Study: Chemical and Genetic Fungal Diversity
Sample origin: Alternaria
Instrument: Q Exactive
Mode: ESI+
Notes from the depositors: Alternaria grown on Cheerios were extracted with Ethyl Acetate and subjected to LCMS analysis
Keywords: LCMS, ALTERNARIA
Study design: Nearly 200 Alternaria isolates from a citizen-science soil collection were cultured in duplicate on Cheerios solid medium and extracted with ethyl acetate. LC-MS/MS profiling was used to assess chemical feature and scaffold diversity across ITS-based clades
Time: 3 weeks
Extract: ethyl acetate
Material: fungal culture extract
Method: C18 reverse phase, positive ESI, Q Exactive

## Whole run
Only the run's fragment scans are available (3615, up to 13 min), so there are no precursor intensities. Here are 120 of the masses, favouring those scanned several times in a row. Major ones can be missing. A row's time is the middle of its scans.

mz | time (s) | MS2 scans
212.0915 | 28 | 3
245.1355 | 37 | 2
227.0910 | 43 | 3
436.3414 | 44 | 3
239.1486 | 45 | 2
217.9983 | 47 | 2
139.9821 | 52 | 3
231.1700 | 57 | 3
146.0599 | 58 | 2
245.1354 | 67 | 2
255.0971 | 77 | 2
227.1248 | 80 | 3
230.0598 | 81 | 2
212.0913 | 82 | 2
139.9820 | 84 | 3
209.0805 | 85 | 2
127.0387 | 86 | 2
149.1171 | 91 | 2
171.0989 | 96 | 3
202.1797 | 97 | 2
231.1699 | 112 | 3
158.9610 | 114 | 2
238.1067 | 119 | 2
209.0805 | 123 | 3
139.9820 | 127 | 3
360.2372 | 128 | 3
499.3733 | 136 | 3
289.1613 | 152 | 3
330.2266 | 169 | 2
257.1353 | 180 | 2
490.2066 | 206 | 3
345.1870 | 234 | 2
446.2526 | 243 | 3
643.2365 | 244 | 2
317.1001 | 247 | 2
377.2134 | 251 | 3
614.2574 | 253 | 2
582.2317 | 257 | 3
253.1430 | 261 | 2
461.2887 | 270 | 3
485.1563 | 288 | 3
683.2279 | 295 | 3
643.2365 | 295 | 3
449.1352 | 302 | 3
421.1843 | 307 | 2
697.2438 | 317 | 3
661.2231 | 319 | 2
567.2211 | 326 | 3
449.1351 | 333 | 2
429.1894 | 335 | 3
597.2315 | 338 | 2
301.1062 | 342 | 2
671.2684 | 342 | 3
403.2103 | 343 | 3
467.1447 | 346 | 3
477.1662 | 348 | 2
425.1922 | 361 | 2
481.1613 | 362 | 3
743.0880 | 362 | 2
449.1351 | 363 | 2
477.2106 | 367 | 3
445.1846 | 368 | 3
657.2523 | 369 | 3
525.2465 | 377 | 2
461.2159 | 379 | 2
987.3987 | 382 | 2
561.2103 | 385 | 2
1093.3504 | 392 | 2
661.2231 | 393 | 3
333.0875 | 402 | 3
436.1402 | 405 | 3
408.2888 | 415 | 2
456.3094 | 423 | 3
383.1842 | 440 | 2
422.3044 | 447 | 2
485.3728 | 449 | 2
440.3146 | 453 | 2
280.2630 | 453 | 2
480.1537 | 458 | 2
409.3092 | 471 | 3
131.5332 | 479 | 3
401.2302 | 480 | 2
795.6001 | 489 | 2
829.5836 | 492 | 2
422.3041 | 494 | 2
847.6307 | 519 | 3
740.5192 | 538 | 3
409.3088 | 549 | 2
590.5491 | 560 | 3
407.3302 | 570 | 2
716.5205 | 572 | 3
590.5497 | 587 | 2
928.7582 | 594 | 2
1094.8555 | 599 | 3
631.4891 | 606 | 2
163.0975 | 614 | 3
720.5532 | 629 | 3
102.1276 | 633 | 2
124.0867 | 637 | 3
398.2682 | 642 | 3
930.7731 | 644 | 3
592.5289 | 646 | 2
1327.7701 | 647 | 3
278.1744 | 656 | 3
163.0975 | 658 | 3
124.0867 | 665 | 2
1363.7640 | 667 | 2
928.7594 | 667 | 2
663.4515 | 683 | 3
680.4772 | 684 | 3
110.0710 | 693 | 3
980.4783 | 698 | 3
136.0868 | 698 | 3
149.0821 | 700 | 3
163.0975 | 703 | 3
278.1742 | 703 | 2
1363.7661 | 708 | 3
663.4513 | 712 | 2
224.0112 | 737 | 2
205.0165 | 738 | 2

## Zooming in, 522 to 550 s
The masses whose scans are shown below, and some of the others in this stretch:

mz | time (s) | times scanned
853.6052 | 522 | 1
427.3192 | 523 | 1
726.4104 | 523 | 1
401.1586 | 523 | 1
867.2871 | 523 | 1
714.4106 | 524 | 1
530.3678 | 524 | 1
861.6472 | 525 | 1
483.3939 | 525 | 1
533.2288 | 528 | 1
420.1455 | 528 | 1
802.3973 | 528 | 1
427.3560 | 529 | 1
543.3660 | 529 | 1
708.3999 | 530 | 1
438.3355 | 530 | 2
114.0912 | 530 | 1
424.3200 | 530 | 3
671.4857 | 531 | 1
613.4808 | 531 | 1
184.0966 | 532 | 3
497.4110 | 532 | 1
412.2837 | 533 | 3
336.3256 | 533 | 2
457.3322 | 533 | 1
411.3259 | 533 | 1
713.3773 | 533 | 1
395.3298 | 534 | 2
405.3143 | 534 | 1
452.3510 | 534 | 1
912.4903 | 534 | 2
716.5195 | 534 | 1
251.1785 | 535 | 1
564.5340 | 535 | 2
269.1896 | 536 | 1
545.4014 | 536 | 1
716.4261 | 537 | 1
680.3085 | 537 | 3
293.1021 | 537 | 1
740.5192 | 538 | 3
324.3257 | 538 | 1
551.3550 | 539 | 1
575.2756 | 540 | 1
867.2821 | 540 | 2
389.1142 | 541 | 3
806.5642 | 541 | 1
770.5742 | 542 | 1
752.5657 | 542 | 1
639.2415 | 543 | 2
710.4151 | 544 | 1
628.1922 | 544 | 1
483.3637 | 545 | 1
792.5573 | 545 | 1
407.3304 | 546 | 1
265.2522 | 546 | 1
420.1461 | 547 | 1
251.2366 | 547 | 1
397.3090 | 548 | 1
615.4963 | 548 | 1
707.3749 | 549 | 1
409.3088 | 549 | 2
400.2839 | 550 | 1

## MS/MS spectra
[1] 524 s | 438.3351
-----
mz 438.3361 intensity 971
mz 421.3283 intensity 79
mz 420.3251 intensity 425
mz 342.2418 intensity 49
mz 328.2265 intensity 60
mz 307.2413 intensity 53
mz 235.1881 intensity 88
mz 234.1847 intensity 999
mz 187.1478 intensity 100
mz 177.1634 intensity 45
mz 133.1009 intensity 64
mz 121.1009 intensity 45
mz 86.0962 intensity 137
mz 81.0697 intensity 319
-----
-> Best ion formula, uncertain: C29H44NO2+. Confidence 0.81.
Peak assignments:
m/z 81.0697 C6H9+
m/z 86.0962 C5H12N+
m/z 121.1009 C9H13+
m/z 133.1009 C10H13+
m/z 177.1634 C13H21+
m/z 187.1478 C14H19+
m/z 234.1847 C15H24NO+
m/z 307.2413 C23H31+
m/z 328.2265 C21H30NO2+
m/z 342.2418 C22H32NO2+ (C7H12 lost)
m/z 420.3251 C29H42NO+ (H2O lost)
m/z 438.3361 precursor

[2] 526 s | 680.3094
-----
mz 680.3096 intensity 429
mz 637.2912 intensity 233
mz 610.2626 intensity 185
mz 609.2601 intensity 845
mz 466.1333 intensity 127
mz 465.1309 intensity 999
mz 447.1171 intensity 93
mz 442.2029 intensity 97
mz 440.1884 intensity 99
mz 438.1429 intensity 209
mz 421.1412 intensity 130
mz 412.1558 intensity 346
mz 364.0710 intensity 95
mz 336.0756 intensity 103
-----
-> Unknown.

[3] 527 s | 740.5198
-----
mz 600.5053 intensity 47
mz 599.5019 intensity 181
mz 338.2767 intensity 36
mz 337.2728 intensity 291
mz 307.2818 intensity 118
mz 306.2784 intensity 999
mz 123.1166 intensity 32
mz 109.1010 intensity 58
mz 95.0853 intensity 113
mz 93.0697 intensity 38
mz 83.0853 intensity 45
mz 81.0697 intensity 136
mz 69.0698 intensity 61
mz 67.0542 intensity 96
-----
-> Ion C41H75NO8P+, likely [M+H]+ of C41H74NO8P; structure open. Confidence 0.99. Class: Glycerophospholipids.
Peak assignments:
m/z 67.0542 C5H7+
m/z 69.0698 C5H9+
m/z 81.0697 C6H9+
m/z 83.0853 C6H11+
m/z 95.0853 C7H11+
m/z 109.1010 C8H13+
m/z 306.2784 C20H36NO+
m/z 337.2728 C21H37O3+
m/z 599.5019 C39H67O4+

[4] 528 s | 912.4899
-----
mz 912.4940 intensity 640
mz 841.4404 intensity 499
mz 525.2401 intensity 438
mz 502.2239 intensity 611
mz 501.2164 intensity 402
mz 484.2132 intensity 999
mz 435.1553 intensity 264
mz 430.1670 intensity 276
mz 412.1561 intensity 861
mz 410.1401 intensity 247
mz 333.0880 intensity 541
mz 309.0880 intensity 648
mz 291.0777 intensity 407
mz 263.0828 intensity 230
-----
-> Unassigned.

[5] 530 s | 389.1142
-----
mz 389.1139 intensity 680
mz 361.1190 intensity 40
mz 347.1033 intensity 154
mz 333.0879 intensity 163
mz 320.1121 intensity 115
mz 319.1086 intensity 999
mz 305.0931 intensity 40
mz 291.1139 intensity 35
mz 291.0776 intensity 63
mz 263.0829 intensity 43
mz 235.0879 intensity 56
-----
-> Reads as metal adduct ion. Confidence 0.74.

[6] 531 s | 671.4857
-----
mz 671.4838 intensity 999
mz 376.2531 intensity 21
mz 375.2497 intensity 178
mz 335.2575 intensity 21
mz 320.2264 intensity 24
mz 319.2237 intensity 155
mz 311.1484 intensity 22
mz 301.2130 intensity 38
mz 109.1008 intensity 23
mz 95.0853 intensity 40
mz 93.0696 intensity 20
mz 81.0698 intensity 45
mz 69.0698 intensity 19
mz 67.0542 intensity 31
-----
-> Best ion formula, uncertain: C39H68NaO7+.
Peak assignments:
m/z 67.0542 C5H7+
m/z 69.0698 C5H9+
m/z 81.0698 C6H9+
m/z 93.0696 C7H9+
m/z 95.0853 C7H11+
m/z 109.1008 C8H13+
m/z 301.2130 C18H30NaO2+
m/z 311.1484 C16H23O6+
m/z 319.2237 C18H32NaO3+
m/z 335.2575 C21H35O3+
m/z 375.2497 C21H36NaO4+
m/z 671.4838 precursor

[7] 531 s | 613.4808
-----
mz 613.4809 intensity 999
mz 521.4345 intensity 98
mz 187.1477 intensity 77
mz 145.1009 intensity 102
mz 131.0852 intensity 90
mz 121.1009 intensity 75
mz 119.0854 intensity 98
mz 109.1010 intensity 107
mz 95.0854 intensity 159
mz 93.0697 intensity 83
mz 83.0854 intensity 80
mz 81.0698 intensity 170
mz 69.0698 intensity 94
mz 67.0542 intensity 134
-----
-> Ion C39H65O5+, likely [M+H]+ of C39H64O5; structure open. Confidence 0.94. Class: Glycerolipids.
Peak assignments:
m/z 67.0542 C5H7+
m/z 69.0698 C5H9+
m/z 81.0698 C6H9+
m/z 83.0854 C6H11+
m/z 93.0697 C7H9+
m/z 95.0854 C7H11+
m/z 109.1010 C8H13+
m/z 119.0854 C9H11+
m/z 121.1009 C9H13+
m/z 131.0852 C10H11+
m/z 145.1009 C11H13+
m/z 187.1477 C14H19+
m/z 521.4345 C36H57O2+ (C3H8O3 lost)
m/z 613.4809 precursor

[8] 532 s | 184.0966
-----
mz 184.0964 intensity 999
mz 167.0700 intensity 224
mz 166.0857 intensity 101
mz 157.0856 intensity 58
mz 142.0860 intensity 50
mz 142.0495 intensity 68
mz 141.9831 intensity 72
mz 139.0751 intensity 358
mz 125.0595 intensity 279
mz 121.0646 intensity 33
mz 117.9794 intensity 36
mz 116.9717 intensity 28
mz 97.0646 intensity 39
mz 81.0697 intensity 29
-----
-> Ion formula C9H14NO3+; adduct and structure open. Confidence 0.99.
Peak assignments:
m/z 81.0697 C6H9+
m/z 97.0646 C6H9O+ (C3H5NO2 lost)
m/z 121.0646 C8H9O+ (CH5NO2 lost)
m/z 125.0595 C7H9O2+ (C2H5NO lost)
m/z 139.0751 C8H11O2+ (CH3NO lost)
m/z 142.0495 C6H8NO3+ (C3H6 lost)
m/z 142.0860 C7H12NO2+ (C2H2O lost)
m/z 157.0856 C8H13O3+ (HCN lost)
m/z 166.0857 C9H12NO2+ (H2O lost)
m/z 167.0700 C9H11O3+ (NH3 lost)
m/z 184.0964 precursor
Possible structures for C9H13NO3 [M+H]+ (probability):
10% 3-Aipta, CC(=O)C1=C(O)C(C(C)C)NC1=O
90% something else

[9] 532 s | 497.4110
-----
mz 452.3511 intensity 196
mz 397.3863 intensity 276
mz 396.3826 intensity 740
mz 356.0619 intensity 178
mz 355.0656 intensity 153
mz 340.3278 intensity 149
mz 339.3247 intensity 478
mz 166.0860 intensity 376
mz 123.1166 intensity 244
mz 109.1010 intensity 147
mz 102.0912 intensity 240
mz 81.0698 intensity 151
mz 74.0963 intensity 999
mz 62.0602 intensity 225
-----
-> Low-mass fragments fit 123.1166 C9H15+, 109.1010 C8H13+, 102.0912 C5H12NO+, 81.0698 C6H9+, 74.0963 C4H12N+, 62.0602 C2H8NO+.

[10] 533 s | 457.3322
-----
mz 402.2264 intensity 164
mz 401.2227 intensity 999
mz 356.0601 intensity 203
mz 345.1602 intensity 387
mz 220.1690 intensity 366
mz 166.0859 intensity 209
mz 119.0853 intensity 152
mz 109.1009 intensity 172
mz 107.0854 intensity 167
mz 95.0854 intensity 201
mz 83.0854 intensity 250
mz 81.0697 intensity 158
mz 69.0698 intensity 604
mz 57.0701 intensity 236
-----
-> Best ion formula, uncertain: C29H45O4+. A better scan would help confirm this. Confidence 0.83.
Peak assignments:
m/z 57.0701 C4H9+
m/z 69.0698 C5H9+
m/z 81.0697 C6H9+
m/z 83.0854 C6H11+
m/z 95.0854 C7H11+
m/z 107.0854 C8H11+
m/z 109.1009 C8H13+
m/z 119.0853 C9H11+

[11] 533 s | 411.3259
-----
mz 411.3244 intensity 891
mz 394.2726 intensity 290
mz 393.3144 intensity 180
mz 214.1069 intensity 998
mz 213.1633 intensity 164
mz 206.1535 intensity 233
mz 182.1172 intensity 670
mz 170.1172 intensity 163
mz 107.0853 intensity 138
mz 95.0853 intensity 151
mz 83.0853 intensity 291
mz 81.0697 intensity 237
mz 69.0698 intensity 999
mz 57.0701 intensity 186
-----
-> Ion formula C28H43O2+; adduct and structure open. A better scan would help confirm this. Confidence 0.92.
Peak assignments:
m/z 57.0701 C4H9+
m/z 69.0698 C5H9+
m/z 81.0697 C6H9+
m/z 83.0853 C6H11+
m/z 95.0853 C7H11+
m/z 107.0853 C8H11+
m/z 213.1633 C16H21+
m/z 393.3144 C28H41O+ (H2O lost)
m/z 411.3244 precursor

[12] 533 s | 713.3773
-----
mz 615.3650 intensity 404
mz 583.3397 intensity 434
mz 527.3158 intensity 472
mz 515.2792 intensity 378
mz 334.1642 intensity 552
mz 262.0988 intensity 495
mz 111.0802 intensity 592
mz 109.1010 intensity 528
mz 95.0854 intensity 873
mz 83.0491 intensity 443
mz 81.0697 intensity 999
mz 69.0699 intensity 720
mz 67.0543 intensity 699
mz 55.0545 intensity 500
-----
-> Low-mass fragments fit 111.0802 C7H11O+, 109.1010 C8H13+, 95.0854 C7H11+, 83.0491 C5H7O+, 81.0697 C6H9+, 69.0699 C5H9+, 67.0543 C5H7+, 55.0545 C4H7+.

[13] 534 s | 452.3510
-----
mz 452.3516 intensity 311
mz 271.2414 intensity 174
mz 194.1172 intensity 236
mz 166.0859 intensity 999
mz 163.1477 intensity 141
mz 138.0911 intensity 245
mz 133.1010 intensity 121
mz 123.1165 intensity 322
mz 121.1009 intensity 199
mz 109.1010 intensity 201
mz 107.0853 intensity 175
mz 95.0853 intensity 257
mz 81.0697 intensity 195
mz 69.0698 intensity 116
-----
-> Ion formula C30H46NO2+; adduct and structure open. Confidence 1.00. Class: Prenol lipids.
Peak assignments:
m/z 69.0698 C5H9+
m/z 81.0697 C6H9+
m/z 95.0853 C7H11+
m/z 107.0853 C8H11+
m/z 109.1010 C8H13+
m/z 121.1009 C9H13+
m/z 123.1165 C9H15+
m/z 133.1010 C10H13+
m/z 138.0911 C8H12NO+
m/z 163.1477 C12H19+
m/z 166.0859 C9H12NO2+
m/z 194.1172 C11H16NO2+
m/z 271.2414 C20H31+
m/z 452.3516 precursor

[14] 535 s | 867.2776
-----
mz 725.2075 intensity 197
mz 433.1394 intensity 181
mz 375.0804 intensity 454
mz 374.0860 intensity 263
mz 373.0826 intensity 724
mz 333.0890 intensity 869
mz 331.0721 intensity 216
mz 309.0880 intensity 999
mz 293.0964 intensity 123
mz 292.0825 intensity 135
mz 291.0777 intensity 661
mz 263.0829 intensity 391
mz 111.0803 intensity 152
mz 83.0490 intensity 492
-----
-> Low-mass fragments fit 111.0803 C7H11O+, 83.0490 C5H7O+.

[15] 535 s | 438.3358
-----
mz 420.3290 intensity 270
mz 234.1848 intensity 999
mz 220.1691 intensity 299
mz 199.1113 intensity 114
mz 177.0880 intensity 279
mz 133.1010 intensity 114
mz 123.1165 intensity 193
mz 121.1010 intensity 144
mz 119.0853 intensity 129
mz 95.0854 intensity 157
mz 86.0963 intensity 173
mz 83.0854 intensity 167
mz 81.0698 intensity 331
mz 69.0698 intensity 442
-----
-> Best ion formula, uncertain: C29H44NO2+. Confidence 0.81.
Peak assignments:
m/z 69.0698 C5H9+
m/z 81.0698 C6H9+
m/z 83.0854 C6H11+
m/z 86.0963 C5H12N+
m/z 95.0854 C7H11+
m/z 119.0853 C9H11+
m/z 121.1010 C9H13+
m/z 123.1165 C9H15+
m/z 133.1010 C10H13+
m/z 199.1113 C14H15O+
m/z 220.1691 C14H22NO+
m/z 234.1848 C15H24NO+

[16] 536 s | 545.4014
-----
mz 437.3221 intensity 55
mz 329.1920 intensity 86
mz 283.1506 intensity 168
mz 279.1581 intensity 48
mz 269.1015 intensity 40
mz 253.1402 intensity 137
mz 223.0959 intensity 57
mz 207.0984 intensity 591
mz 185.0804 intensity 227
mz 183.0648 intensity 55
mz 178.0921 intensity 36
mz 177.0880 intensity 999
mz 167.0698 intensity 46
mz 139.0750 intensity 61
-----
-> Ranked ion formulas (unconfirmed): C28H58NaO8+, score 0.14.

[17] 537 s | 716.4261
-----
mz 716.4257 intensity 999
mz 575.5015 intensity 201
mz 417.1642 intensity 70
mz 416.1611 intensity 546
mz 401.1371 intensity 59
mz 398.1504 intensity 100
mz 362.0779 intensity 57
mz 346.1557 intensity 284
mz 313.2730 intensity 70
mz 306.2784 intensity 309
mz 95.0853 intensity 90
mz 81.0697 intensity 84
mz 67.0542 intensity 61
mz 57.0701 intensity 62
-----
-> Low-mass fragments fit 95.0853 C7H11+, 81.0697 C6H9+, 67.0542 C5H7+, 57.0701 C4H9+.

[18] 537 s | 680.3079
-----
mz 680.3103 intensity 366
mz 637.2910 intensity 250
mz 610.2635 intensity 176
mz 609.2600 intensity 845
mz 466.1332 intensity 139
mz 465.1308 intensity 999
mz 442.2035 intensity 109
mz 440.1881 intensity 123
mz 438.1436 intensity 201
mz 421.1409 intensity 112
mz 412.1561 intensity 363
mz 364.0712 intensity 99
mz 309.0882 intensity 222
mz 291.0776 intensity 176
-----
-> Ranked ion formulas (unconfirmed): C34H50NO11S+, score 0.10.

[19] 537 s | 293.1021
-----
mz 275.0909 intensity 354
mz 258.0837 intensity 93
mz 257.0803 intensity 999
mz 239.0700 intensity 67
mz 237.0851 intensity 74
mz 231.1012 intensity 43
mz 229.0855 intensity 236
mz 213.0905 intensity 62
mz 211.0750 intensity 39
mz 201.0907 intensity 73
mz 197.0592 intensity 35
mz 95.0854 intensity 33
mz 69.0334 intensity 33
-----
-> Tentative: Altenuene (C15H16O6, [M+H]+), c12cc(OC)cc(O)c1C(=O)OC1(C)CC(O)C(O)C=C21, or a close isomer. Class: Organoheterocyclic compounds > Benzopyrans.
Peak assignments:
m/z 69.0334 C4H5O+
m/z 197.0592 C13H9O2+
m/z 201.0907 C13H13O2+ (C2H4O4 lost)
m/z 211.0750 C14H11O2+
m/z 213.0905 C14H13O2+ (CH4O4 lost)
m/z 229.0855 C14H13O3+ (CH2O2 + H2O lost)
m/z 231.1012 C14H15O3+ (CH2O3 lost)
m/z 239.0700 C15H11O3+ (3 H2O lost)
m/z 257.0803 C15H13O4+ (2 H2O lost)
m/z 275.0909 C15H15O5+ (H2O lost)

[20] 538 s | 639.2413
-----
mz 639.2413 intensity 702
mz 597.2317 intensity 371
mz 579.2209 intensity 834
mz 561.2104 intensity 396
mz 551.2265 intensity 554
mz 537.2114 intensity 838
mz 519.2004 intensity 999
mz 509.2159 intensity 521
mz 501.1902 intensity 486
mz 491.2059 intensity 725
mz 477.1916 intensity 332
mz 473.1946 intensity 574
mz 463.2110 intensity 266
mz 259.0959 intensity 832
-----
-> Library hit: CC(=O)OC1(C)C(=O)C2=COC3(C=C2C(=C2C(=O)C(C)(OC(C)=O)C(=O)C4=COC5(CCCC(C)O5)CC42)C1=O)CCCC(C)O3; C34H38O12; [M+H]+.
Peak assignments:
m/z 259.0959 C15H15O4+
m/z 463.2110 C28H31O6+
m/z 473.1946 C29H29O6+
m/z 477.1916 C28H29O7+
m/z 491.2059 C29H31O7+
m/z 501.1902 C30H29O7+
m/z 509.2159 C29H33O8+
m/z 519.2004 C30H31O8+
m/z 537.2114 C30H33O9+
m/z 551.2265 C31H35O9+ (C3H4O3 lost)
m/z 561.2104 C32H33O9+ (C2H6O3 lost)
m/z 579.2209 C32H35O10+ (C2H4O2 lost)
m/z 597.2317 C32H37O11+ (C2H2O lost)
m/z 639.2413 precursor

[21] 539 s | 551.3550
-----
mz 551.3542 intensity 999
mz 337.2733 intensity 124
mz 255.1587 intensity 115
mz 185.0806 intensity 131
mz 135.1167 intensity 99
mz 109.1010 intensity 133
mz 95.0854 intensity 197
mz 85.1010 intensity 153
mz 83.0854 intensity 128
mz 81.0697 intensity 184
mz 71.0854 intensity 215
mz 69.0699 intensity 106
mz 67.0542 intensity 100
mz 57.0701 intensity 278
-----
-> Ion C29H52NaO8+, likely [M+Na]+ of C29H52O8; structure open. A better scan would help confirm this. Confidence 0.84.
Peak assignments:
m/z 57.0701 C4H9+
m/z 67.0542 C5H7+
m/z 69.0699 C5H9+
m/z 71.0854 C5H11+
m/z 81.0697 C6H9+
m/z 83.0854 C6H11+
m/z 85.1010 C6H13+
m/z 95.0854 C7H11+
m/z 109.1010 C8H13+
m/z 135.1167 C10H15+
m/z 185.0806 C9H13O4+
m/z 255.1587 C14H23O4+
m/z 337.2733 C21H37O3+
m/z 551.3542 precursor
Possible structures for C29H52O8 [M+Na]+ (probability):
13% CCCCCCC(C)(C)c1ccc(OCCOCCOCCOCCOCCOCCOCCO)cc1
87% something else

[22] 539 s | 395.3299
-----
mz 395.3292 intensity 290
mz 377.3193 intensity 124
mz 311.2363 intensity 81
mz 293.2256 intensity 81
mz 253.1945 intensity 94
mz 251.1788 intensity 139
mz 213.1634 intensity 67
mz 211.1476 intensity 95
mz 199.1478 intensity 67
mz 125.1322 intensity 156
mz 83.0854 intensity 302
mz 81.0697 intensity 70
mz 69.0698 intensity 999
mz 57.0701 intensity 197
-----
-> Ion formula C28H43O+; adduct and structure open. Confidence 1.00. Class: Steroids and steroid derivatives.
Peak assignments:
m/z 57.0701 C4H9+
m/z 69.0698 C5H9+
m/z 81.0697 C6H9+
m/z 83.0854 C6H11+
m/z 125.1322 C9H17+
m/z 199.1478 C15H19+
m/z 211.1476 C16H19+
m/z 213.1634 C16H21+
m/z 251.1788 C19H23+
m/z 253.1945 C19H25+
m/z 293.2256 C22H29+
m/z 311.2363 C22H31O+ (C6H12 lost)
m/z 377.3193 C28H41+ (H2O lost)
m/z 395.3292 precursor

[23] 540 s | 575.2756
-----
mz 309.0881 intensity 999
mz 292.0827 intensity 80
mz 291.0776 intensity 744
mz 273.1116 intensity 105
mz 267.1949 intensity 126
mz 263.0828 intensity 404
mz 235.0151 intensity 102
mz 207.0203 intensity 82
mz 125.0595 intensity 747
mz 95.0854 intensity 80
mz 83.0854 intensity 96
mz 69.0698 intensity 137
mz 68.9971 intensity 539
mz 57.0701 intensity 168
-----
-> Low-mass fragments fit 125.0595 C7H9O2+, 95.0854 C7H11+, 83.0854 C6H11+, 69.0698 C5H9+, 57.0701 C4H9+. Ranked ion formulas (unconfirmed): C31H44O8P+, score 0.35.

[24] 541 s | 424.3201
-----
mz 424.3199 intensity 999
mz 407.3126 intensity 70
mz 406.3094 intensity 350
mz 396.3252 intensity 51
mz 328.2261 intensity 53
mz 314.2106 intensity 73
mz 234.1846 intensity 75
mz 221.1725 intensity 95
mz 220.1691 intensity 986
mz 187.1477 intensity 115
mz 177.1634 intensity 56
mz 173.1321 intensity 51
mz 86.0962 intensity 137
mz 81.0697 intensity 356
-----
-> Ion formula C28H42NO2+; adduct and structure open. Confidence 0.93.
Peak assignments:
m/z 81.0697 C6H9+
m/z 86.0962 C5H12N+
m/z 173.1321 C13H17+
m/z 177.1634 C13H21+
m/z 187.1477 C14H19+
m/z 220.1691 C14H22NO+
m/z 234.1846 C15H24NO+
m/z 314.2106 C20H28NO2+
m/z 328.2261 C21H30NO2+ (C7H12 lost)
m/z 396.3252 C27H42NO+ (CO lost)
m/z 406.3094 C28H40NO+ (H2O lost)
m/z 424.3199 precursor

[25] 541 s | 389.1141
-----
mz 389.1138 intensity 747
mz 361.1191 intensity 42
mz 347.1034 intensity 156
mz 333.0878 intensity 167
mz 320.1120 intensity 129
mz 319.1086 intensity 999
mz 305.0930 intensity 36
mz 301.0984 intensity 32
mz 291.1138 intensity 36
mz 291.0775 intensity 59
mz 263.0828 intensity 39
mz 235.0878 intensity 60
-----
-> Reads as metal adduct ion. Confidence 0.74.

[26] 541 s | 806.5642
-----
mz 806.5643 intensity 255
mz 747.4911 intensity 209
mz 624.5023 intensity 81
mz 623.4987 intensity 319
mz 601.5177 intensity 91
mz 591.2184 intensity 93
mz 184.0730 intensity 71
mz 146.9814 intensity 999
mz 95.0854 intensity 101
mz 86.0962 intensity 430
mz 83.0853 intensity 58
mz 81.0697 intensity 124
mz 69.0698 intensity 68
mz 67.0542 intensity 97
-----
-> Ion C44H82NNaO8P+, likely [M+Na]+ of C44H82NO8P; structure open. Confidence 0.83. Class: Glycerophospholipids.
Peak assignments:
m/z 67.0542 C5H7+
m/z 69.0698 C5H9+
m/z 81.0697 C6H9+
m/z 83.0853 C6H11+
m/z 86.0962 C5H12N+
m/z 95.0854 C7H11+
m/z 146.9814 C2H5NaO4P+
m/z 747.4911 C41H73NaO8P+ (C3H9N lost)
m/z 806.5643 precursor

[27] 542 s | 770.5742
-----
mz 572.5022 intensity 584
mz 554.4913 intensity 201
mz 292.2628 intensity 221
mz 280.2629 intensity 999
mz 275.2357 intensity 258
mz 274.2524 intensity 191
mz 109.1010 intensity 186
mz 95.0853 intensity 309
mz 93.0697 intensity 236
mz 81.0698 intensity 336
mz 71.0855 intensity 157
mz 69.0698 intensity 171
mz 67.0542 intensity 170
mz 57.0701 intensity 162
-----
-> Tentatively the lipid HexCer 37:3;O4 (C43H79NO10, [M+H]+). Confidence 0.81.
Peak assignments:
m/z 57.0701 C4H9+
m/z 67.0542 C5H7+
m/z 69.0698 C5H9+
m/z 71.0855 C5H11+
m/z 81.0698 C6H9+
m/z 93.0697 C7H9+
m/z 95.0853 C7H11+
m/z 109.1010 C8H13+
m/z 274.2524 C19H32N+
m/z 275.2357 C19H31O+
m/z 280.2629 C18H34NO+
m/z 292.2628 C19H34NO+
m/z 572.5022 C37H66NO3+

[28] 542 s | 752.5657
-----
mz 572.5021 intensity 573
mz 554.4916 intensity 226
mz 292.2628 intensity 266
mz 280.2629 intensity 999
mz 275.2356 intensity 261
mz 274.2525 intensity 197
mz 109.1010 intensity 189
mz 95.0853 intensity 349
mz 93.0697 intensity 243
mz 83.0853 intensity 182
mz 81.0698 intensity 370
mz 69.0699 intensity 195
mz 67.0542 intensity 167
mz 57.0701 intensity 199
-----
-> Elutes with scan 27, and together they fit one molecule, C43H79NO10, as [M+H]+ there and [M+H-H2O]+ here. Going by this scan only: Likely the lipid HexCer 37:4;O3 (C43H77NO9, [M+H]+). Confidence 0.75.
Peak assignments:
m/z 57.0701 C4H9+
m/z 67.0542 C5H7+
m/z 69.0699 C5H9+
m/z 81.0698 C6H9+
m/z 83.0853 C6H11+
m/z 93.0697 C7H9+
m/z 95.0853 C7H11+
m/z 109.1010 C8H13+
m/z 274.2525 C19H32N+
m/z 275.2356 C19H31O+
m/z 280.2629 C18H34NO+
m/z 292.2628 C19H34NO+
m/z 554.4916 C37H64NO2+
m/z 572.5021 C37H66NO3+

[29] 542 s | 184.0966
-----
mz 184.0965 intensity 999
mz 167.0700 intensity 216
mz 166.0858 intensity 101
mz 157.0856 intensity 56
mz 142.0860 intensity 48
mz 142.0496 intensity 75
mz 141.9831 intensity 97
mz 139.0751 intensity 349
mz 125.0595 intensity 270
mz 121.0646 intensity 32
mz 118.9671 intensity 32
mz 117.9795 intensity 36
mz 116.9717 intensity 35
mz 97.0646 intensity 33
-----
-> Ion formula C9H14NO3+; adduct and structure open. Confidence 0.99.
Peak assignments:
m/z 97.0646 C6H9O+ (C3H5NO2 lost)
m/z 121.0646 C8H9O+ (CH5NO2 lost)
m/z 125.0595 C7H9O2+ (C2H5NO lost)
m/z 139.0751 C8H11O2+ (CH3NO lost)
m/z 142.0496 C6H8NO3+ (C3H6 lost)
m/z 142.0860 C7H12NO2+ (C2H2O lost)
m/z 157.0856 C8H13O3+ (HCN lost)
m/z 166.0858 C9H12NO2+ (H2O lost)
m/z 167.0700 C9H11O3+ (NH3 lost)
m/z 184.0965 precursor
Possible structures for C9H13NO3 [M+H]+ (probability):
10% 3-Aipta, CC(=O)C1=C(O)C(C(C)C)NC1=O
90% something else

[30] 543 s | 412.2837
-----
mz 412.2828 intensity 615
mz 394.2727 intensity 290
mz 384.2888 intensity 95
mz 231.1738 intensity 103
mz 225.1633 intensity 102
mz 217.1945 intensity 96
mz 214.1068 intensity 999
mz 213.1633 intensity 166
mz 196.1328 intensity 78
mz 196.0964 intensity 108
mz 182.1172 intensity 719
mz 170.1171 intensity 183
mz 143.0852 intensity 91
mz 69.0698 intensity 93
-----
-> Ion formula C26H38NO3+; adduct and structure open. Confidence 0.99.
Peak assignments:
m/z 69.0698 C5H9+
m/z 143.0852 C11H11+
m/z 170.1171 C9H16NO2+
m/z 182.1172 C10H16NO2+
m/z 196.0964 C10H14NO3+
m/z 196.1328 C11H18NO2+
m/z 213.1633 C16H21+
m/z 217.1945 C16H25+
m/z 225.1633 C17H21+
m/z 231.1738 C16H23O+
m/z 384.2888 C25H38NO2+ (CO lost)
m/z 394.2727 C26H36NO2+ (H2O lost)
m/z 412.2828 precursor

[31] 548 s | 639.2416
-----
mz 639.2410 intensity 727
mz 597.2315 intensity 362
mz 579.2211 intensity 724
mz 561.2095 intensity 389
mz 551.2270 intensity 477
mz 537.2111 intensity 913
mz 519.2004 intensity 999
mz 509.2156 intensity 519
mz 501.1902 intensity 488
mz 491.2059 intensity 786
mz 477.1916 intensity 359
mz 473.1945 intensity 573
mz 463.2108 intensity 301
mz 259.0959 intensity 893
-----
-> C34H38O12, [M+H]+, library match (level 2). SMILES CC(=O)OC1(C)C(=O)C2=COC3(C=C2C(=C2C(=O)C(C)(OC(C)=O)C(=O)C4=COC5(CCCC(C)O5)CC42)C1=O)CCCC(C)O3.
Peak assignments:
m/z 259.0959 C15H15O4+
m/z 463.2108 C28H31O6+
m/z 473.1945 C29H29O6+
m/z 477.1916 C28H29O7+
m/z 491.2059 C29H31O7+
m/z 501.1902 C30H29O7+
m/z 509.2156 C29H33O8+
m/z 519.2004 C30H31O8+
m/z 537.2111 C30H33O9+
m/z 551.2270 C31H35O9+ (C3H4O3 lost)
m/z 561.2095 C32H33O9+ (C2H6O3 lost)
m/z 579.2211 C32H35O10+ (C2H4O2 lost)
m/z 597.2315 C32H37O11+ (C2H2O lost)
m/z 639.2410 precursor

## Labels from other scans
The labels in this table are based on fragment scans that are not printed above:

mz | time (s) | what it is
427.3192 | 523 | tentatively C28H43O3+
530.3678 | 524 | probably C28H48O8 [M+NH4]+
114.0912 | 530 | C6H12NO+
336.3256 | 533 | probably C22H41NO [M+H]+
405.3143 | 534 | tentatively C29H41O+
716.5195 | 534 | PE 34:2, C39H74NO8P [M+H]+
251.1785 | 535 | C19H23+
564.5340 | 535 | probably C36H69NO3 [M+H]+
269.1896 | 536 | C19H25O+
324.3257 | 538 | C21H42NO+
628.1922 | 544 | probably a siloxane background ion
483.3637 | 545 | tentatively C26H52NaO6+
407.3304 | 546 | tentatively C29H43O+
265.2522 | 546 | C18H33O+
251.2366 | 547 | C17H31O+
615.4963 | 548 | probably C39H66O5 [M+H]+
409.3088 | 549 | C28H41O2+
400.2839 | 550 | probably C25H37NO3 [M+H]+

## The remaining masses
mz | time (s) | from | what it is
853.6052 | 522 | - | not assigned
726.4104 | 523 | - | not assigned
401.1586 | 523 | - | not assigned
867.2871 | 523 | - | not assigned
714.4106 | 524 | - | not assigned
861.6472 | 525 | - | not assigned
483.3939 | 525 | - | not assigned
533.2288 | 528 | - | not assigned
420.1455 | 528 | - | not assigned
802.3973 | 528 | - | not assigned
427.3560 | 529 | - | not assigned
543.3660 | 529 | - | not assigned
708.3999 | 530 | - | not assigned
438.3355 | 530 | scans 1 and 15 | tentatively C29H44NO2+
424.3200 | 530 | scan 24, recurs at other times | C28H42NO2+ (perhaps background, or a peak's tail)
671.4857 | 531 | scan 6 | tentatively C39H68NaO7+
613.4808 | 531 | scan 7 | probably C39H64O5 [M+H]+
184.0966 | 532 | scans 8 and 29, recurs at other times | C9H14NO3+ (perhaps background, or a peak's tail)
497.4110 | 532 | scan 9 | not assigned
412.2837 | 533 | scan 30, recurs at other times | C26H38NO3+ (perhaps background, or a peak's tail)
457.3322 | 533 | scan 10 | tentatively C29H45O4+
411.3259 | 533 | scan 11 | probably C28H43O2+
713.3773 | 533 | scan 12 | not assigned
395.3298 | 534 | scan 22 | C28H43O+
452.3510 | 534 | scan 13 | C30H46NO2+
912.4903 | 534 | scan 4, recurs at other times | not assigned (perhaps background, or a peak's tail)
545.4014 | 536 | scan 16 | not assigned
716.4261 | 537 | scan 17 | not assigned
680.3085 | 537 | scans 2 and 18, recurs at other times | not assigned (perhaps background, or a peak's tail)
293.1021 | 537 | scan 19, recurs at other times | tentatively Altenuene or an isomer, C15H16O6 [M+H]+ (perhaps background, or a peak's tail)
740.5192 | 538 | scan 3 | probably C41H74NO8P [M+H]+
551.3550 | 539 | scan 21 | probably C29H52O8 [M+Na]+
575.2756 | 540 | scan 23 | not assigned
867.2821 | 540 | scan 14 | not assigned
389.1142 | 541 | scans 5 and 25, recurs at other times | probably a metal adduct ion (perhaps background, or a peak's tail)
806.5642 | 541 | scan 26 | probably C44H82NO8P [M+Na]+
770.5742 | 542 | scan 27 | tentatively HexCer 37:3;O4, C43H79NO10 [M+H]+
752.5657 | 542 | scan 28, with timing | likely HexCer 37:4;O3, C43H77NO9 [M+H]+, though it may just be [M+H-H2O]+ of the molecule that gives 770.5742 (tentatively HexCer 37:3;O4)
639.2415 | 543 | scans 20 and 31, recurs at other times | putatively CC(=O)OC1(C)C(=O)C2=COC3(C=C2C(=C2C(=O)C(C)(OC(C)=O)C(=O)C4=COC5(CCCC(C)O5)CC42)C1=O)CCCC(C)O3, C34H38O12 [M+H]+ (perhaps background, or a peak's tail)
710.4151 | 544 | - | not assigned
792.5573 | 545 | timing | probably [M+Na]+ of the molecule that gives 770.5742 (tentatively HexCer 37:3;O4)
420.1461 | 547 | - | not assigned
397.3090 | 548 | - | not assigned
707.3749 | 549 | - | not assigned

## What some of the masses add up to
- At 542 s, 2 masses probably come from one molecule, tentatively HexCer 37:3;O4 (C43H79NO10): 770.5742 [M+H]+ and 792.5573 [M+Na]+.